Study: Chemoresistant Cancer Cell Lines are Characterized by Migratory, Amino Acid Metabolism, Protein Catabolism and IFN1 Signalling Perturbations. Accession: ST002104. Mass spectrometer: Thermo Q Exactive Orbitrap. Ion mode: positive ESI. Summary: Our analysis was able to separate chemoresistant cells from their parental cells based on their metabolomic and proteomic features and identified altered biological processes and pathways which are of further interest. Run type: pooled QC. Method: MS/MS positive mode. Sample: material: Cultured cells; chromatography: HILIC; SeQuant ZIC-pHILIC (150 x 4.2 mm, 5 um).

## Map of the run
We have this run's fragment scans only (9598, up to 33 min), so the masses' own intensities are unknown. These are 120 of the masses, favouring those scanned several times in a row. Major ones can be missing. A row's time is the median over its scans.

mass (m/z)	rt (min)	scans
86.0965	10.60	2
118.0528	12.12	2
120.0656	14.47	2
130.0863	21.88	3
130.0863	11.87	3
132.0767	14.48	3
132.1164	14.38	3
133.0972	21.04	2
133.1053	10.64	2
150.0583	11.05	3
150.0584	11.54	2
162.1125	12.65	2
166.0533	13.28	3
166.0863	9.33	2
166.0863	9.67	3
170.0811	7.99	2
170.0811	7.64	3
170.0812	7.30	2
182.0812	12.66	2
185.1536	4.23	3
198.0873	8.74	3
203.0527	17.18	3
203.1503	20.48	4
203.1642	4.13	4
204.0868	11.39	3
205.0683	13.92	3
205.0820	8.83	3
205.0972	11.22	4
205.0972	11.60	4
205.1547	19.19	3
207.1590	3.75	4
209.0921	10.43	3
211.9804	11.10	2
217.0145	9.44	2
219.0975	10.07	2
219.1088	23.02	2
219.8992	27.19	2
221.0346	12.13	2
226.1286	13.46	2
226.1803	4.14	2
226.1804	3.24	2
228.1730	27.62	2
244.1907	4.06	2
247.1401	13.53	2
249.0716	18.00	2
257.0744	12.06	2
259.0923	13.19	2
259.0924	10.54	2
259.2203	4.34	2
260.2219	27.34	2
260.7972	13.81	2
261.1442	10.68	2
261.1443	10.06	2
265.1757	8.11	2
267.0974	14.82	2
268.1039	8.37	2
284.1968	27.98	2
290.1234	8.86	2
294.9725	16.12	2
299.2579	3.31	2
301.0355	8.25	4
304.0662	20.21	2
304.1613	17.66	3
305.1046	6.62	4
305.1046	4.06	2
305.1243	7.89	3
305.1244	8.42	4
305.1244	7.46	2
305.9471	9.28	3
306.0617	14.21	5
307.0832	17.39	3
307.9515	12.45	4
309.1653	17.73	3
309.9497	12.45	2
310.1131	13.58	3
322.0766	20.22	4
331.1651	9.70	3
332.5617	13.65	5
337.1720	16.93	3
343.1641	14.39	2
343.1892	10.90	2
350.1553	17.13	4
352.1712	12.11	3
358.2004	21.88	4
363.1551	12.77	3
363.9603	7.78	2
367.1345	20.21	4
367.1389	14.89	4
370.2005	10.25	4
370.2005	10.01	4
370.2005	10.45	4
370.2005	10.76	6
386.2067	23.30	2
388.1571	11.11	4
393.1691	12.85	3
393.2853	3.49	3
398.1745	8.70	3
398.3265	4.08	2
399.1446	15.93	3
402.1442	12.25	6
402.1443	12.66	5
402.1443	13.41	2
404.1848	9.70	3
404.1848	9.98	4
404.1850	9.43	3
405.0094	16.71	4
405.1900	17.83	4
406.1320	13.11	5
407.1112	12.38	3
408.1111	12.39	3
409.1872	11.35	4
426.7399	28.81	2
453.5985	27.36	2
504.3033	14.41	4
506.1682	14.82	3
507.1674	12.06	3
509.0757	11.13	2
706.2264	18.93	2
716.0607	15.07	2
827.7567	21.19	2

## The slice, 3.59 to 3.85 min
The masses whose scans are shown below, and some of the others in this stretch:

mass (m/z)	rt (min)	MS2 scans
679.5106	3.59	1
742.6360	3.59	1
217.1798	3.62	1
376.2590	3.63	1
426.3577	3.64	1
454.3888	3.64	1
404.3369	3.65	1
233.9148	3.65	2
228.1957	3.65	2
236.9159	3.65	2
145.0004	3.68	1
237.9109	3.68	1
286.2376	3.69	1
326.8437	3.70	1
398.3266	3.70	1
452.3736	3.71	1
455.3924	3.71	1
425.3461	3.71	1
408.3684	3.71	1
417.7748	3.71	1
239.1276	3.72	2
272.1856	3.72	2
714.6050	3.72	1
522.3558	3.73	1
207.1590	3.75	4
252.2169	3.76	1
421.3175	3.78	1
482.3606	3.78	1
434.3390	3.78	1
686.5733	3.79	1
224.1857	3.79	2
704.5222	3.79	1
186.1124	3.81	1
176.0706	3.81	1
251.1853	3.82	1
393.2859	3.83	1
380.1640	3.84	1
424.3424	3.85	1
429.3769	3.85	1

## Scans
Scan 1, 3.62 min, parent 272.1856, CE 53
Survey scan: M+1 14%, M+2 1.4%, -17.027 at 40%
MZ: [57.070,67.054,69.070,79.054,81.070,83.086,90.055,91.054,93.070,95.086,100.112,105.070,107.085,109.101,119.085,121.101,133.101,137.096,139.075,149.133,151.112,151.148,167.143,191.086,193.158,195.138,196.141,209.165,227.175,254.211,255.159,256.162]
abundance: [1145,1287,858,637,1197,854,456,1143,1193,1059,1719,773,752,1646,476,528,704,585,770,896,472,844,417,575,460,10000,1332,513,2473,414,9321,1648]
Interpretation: The ion is C14H26NO4+. (p = 1.00).
Peak assignments: m/z 57.070 C4H9+; m/z 67.054 C5H7+; m/z 69.070 C5H9+; m/z 79.054 C6H7+; m/z 81.070 C6H9+; m/z 83.086 C6H11+; m/z 91.054 C7H7+; m/z 93.070 C7H9+; m/z 95.086 C7H11+; m/z 105.070 C8H9+; m/z 107.085 C8H11+; m/z 109.101 C8H13+; m/z 119.085 C9H11+; m/z 121.101 C9H13+; m/z 133.101 C10H13+; m/z 137.096 C9H13O+; m/z 139.075 C8H11O2+; m/z 149.133 C11H17+; m/z 151.112 C10H15O+; m/z 151.148 C11H19+; m/z 167.143 C11H19O+; m/z 193.158 C13H21O+ loss of CH5NO3; m/z 195.138 C12H19O2+ loss of C2H7NO2; m/z 255.159 C14H23O4+ loss of NH3

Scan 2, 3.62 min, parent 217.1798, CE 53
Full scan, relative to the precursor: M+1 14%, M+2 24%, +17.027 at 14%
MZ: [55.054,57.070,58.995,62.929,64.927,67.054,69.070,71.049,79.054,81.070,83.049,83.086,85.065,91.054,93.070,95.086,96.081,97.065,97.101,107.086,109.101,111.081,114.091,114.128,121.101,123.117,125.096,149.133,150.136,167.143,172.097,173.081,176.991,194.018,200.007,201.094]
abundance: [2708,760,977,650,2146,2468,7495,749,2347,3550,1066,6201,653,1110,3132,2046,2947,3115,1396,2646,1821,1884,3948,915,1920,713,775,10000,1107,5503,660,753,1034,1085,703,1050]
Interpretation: Ion C12H25O3+, likely [M+H]+ of C12H24O3; structure open. (p = 0.95).
Peak assignments: m/z 55.054 C4H7+; m/z 57.070 C4H9+; m/z 67.054 C5H7+; m/z 69.070 C5H9+; m/z 71.049 C4H7O+; m/z 79.054 C6H7+; m/z 81.070 C6H9+; m/z 83.049 C5H7O+; m/z 83.086 C6H11+; m/z 85.065 C5H9O+; m/z 91.054 C7H7+; m/z 93.070 C7H9+; m/z 95.086 C7H11+; m/z 97.065 C6H9O+; m/z 97.101 C7H13+; m/z 107.086 C8H11+; m/z 109.101 C8H13+; m/z 111.081 C7H11O+; m/z 121.101 C9H13+; m/z 123.117 C9H15+; m/z 149.133 C11H17+; m/z 167.143 C11H19O+

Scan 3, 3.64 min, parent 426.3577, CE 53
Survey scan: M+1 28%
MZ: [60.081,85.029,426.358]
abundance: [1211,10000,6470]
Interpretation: The ion is C25H48NO4+. (p = 1.00).
Peak assignments: m/z 60.081 C3H10N+; m/z 85.029 C4H5O2+; m/z 426.358 C25H48NO4+ (precursor)

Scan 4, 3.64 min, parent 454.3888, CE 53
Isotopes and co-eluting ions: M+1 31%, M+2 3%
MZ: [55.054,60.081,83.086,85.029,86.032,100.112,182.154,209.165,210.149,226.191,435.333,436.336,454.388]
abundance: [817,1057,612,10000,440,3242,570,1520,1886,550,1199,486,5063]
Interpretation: Lipid: CAR 20:1 (C27H51NO4, [M+H]+). Double-bond position and branching are not determined.
Peak assignments: m/z 55.054 C4H7+; m/z 60.081 C3H10N+; m/z 83.086 C6H11+; m/z 85.029 C4H5O2+; m/z 100.112 C6H14N+; m/z 182.154 C11H20NO+; m/z 210.149 C12H20NO2+; m/z 454.388 C27H52NO4+ (precursor)

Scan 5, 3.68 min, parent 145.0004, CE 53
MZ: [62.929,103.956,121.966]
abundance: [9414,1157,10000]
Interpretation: Reads as inorganic or metal-containing ion. (p = 0.80) The spectrum may be mixed.

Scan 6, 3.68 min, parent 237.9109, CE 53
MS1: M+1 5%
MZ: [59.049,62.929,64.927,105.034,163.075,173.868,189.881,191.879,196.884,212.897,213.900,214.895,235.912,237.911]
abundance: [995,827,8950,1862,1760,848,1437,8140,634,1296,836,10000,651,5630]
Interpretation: Reads as inorganic or metal-containing ion. (p = 0.80)

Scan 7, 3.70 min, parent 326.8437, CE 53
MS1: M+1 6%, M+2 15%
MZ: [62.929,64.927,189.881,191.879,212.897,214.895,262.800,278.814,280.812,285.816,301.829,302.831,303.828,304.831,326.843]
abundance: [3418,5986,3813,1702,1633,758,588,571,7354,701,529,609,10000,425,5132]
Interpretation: Reads as inorganic or metal-containing ion. (p = 0.80)

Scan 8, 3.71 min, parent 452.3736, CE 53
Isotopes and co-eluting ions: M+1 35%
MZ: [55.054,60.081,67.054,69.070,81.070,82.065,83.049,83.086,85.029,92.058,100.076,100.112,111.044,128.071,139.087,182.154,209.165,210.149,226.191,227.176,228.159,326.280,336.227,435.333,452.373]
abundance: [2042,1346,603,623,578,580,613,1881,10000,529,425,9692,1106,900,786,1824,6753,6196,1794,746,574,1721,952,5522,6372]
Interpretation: Small ions: 139.087 C7H11N2O+, 128.071 C6H10NO2+, 111.044 C6H7O2+, 100.112 C6H14N+, 85.029 C4H5O2+, 83.086 C6H11+, 83.049 C5H7O+, 82.065 C5H8N+, 81.070 C6H9+, 69.070 C5H9+, 67.054 C5H7+, 60.081 C3H10N+, 55.054 C4H7+. Often a marker: 85.029 (the acylcarnitine marker); isomers are possible.

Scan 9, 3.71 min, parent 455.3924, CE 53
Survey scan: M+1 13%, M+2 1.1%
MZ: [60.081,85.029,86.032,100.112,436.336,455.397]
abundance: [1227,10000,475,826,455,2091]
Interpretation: Small ions: 100.112 C6H14N+, 85.029 C4H5O2+, 60.081 C3H10N+. Often a marker: 85.029 (the acylcarnitine marker); isomers are possible.

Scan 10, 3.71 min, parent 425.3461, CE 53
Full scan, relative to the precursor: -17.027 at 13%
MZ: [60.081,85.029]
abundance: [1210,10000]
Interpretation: Small ions: 85.029 C4H5O2+, 60.081 C3H10N+. Often a marker: 85.029 (the acylcarnitine marker); isomers are possible.

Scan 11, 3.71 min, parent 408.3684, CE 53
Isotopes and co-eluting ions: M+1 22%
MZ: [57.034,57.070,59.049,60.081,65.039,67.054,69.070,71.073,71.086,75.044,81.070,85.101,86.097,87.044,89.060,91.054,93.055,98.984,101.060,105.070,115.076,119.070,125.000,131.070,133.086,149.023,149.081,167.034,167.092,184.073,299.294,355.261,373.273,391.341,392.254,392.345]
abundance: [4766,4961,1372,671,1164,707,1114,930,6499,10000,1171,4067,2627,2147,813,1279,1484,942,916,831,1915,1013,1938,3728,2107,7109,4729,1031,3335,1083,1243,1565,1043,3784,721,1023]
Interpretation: The ion is C22H50NO5+. (p = 0.94). Likely class: Glycerolipids.
Peak assignments: m/z 57.034 C3H5O+; m/z 57.070 C4H9+; m/z 59.049 C3H7O+; m/z 65.039 C5H5+; m/z 67.054 C5H7+; m/z 69.070 C5H9+; m/z 71.086 C5H11+; m/z 75.044 C3H7O2+; m/z 81.070 C6H9+; m/z 85.101 C6H13+; m/z 87.044 C4H7O2+; m/z 91.054 C7H7+; m/z 93.055 C3H9O3+; m/z 101.060 C5H9O2+; m/z 105.070 C8H9+; m/z 115.076 C6H11O2+; m/z 119.070 C5H11O3+; m/z 131.070 C6H11O3+; m/z 149.081 C6H13O4+; m/z 167.092 C6H15O5+; m/z 391.341 C22H47O5+ loss of NH3

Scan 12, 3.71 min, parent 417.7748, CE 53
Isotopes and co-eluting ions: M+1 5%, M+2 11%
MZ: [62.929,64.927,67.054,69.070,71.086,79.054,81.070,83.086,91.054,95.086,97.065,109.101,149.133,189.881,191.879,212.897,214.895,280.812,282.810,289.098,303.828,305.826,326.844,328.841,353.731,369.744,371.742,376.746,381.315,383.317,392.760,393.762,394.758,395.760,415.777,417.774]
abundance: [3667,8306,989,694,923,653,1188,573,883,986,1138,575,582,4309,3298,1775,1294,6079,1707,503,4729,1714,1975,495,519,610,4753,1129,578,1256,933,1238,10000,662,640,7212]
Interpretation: Reads as inorganic or metal-containing ion. (p = 0.80)

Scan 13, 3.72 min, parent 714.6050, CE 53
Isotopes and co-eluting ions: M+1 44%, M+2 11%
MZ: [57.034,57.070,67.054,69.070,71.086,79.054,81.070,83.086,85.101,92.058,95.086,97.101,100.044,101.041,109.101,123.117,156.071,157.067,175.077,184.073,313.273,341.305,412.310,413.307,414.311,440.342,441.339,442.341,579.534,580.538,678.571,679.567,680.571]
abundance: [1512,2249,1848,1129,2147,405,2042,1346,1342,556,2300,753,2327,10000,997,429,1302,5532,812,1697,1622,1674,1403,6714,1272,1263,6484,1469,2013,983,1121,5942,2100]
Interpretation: DG 42:6, C45H76O5, [M+NH4]+; diacylglycerol by its class-specific fragments.
Peak assignments: m/z 57.034 C3H5O+; m/z 57.070 C4H9+; m/z 67.054 C5H7+; m/z 69.070 C5H9+; m/z 71.086 C5H11+; m/z 79.054 C6H7+; m/z 81.070 C6H9+; m/z 83.086 C6H11+; m/z 85.101 C6H13+; m/z 95.086 C7H11+; m/z 97.101 C7H13+; m/z 109.101 C8H13+; m/z 123.117 C9H15+; m/z 313.273 C19H37O3+; m/z 341.305 C21H41O3+; m/z 579.534 C37H71O4+; m/z 679.567 C45H75O4+ loss of H2O + NH3

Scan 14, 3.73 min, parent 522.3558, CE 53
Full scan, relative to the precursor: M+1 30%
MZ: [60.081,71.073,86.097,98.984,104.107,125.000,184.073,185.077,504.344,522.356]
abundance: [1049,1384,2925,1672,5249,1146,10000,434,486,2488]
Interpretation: Lipid: LPC 18:1 (C26H52NO7P, [M+H]+).
Peak assignments: m/z 60.081 C3H10N+; m/z 86.097 C5H12N+; m/z 98.984 H4O4P+; m/z 104.107 C5H14NO+; m/z 125.000 C2H6O4P+; m/z 184.073 C5H15NO4P+; m/z 522.356 C26H53NO7P+ (precursor)

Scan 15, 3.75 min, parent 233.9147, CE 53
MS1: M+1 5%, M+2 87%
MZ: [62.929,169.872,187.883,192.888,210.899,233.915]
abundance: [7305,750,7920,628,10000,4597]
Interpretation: Reads as inorganic or metal-containing ion. (p = 0.80)

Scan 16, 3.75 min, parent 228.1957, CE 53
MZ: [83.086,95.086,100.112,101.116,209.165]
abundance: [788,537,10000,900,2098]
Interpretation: Tentative composition C13H26NO2+. The call may need more than this one scan. (p = 0.83) The spectrum may be mixed.
Ranked candidates for C13H25NO2 [M+H]+: 13-aminotridec-8-enoic acid, NCCCCC=CCCCCCCC(=O)O: 0.46; none of these: 0.54
Peak assignments: m/z 83.086 C6H11+; m/z 95.086 C7H11+; m/z 100.112 C6H14N+

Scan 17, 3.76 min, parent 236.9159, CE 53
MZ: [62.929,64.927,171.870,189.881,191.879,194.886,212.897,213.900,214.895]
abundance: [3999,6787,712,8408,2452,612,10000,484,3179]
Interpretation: Reads as inorganic or metal-containing ion. (p = 0.80)

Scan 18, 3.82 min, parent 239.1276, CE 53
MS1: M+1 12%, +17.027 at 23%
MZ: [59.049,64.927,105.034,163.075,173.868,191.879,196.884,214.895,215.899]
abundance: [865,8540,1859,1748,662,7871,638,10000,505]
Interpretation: Tentative composition C13H19O4+. The call may need more than this one scan. Some main peaks are unassigned, so the spectrum may be mixed.

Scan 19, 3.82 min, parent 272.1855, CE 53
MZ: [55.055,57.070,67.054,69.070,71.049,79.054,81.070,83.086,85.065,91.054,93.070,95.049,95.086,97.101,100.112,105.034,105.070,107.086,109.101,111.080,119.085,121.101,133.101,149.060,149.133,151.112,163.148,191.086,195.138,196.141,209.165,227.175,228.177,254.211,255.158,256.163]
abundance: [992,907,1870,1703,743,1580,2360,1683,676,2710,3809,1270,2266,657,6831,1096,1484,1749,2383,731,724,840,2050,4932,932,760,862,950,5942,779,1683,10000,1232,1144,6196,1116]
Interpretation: Tentative composition C14H26NO4+. (p = 0.84) The spectrum may be mixed.
Peak assignments: m/z 55.055 C4H7+; m/z 57.070 C4H9+; m/z 67.054 C5H7+; m/z 69.070 C5H9+; m/z 71.049 C4H7O+; m/z 79.054 C6H7+; m/z 81.070 C6H9+; m/z 83.086 C6H11+; m/z 85.065 C5H9O+; m/z 91.054 C7H7+; m/z 93.070 C7H9+; m/z 95.049 C6H7O+; m/z 95.086 C7H11+; m/z 97.101 C7H13+; m/z 100.112 C6H14N+; m/z 105.034 C7H5O+; m/z 105.070 C8H9+; m/z 107.086 C8H11+; m/z 109.101 C8H13+; m/z 111.080 C7H11O+; m/z 119.085 C9H11+; m/z 121.101 C9H13+; m/z 133.101 C10H13+; m/z 149.060 C9H9O2+; m/z 149.133 C11H17+; m/z 151.112 C10H15O+; m/z 163.148 C12H19+; m/z 195.138 C12H19O2+ loss of C2H7NO2; m/z 255.158 C14H23O4+ loss of NH3

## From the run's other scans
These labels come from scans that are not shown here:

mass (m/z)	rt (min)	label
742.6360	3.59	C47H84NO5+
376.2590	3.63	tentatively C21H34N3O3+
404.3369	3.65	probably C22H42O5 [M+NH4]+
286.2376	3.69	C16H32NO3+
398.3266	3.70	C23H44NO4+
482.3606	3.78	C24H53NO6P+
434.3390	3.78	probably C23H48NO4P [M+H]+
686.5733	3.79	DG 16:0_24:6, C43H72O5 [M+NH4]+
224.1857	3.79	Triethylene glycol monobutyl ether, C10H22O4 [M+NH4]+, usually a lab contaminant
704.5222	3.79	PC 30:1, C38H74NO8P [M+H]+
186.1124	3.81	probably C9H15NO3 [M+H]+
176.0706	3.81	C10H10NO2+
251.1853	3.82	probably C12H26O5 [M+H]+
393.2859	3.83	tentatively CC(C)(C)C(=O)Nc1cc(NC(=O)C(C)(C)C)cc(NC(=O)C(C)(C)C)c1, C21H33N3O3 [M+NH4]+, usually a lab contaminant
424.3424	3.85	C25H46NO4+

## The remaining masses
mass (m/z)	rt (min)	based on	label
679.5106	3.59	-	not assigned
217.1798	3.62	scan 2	probably C12H24O3 [M+H]+
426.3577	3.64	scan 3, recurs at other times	C25H48NO4+ (perhaps background, or a peak's tail)
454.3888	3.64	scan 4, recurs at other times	CAR 20:1, C27H51NO4 [M+H]+ (perhaps background, or a peak's tail)
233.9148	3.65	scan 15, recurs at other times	probably an inorganic or metal-containing ion (perhaps background, or a peak's tail)
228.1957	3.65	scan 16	tentatively C13H26NO2+ (the spectrum may be mixed)
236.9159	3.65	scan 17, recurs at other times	probably an inorganic or metal-containing ion (perhaps background, or a peak's tail)
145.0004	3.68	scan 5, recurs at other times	probably an inorganic or metal-containing ion (perhaps background, or a peak's tail)
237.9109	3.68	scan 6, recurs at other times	probably an inorganic or metal-containing ion (perhaps background, or a peak's tail)
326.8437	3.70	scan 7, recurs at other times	probably an inorganic or metal-containing ion (perhaps background, or a peak's tail)
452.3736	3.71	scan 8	not assigned
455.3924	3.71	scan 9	not assigned
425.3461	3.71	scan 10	not assigned
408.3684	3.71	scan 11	C22H50NO5+
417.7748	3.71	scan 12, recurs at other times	probably an inorganic or metal-containing ion (perhaps background, or a peak's tail)
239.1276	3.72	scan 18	tentatively C13H19O4+ (the spectrum may be mixed)
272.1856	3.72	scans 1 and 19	C14H26NO4+
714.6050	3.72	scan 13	DG 42:6, C45H76O5 [M+NH4]+
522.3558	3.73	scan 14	LPC 18:1, C26H52NO7P [M+H]+
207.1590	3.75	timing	probably [M+H]+ of the molecule that gives 224.1857 (Triethylene glycol monobutyl ether), usually a lab contaminant
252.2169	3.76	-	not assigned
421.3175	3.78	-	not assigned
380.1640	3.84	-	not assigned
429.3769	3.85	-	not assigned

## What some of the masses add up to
- At 3.79 min, 2 masses probably come from one molecule, Triethylene glycol monobutyl ether (C10H22O4), usually a lab contaminant: 224.1857 [M+NH4]+ and 207.1590 [M+H]+.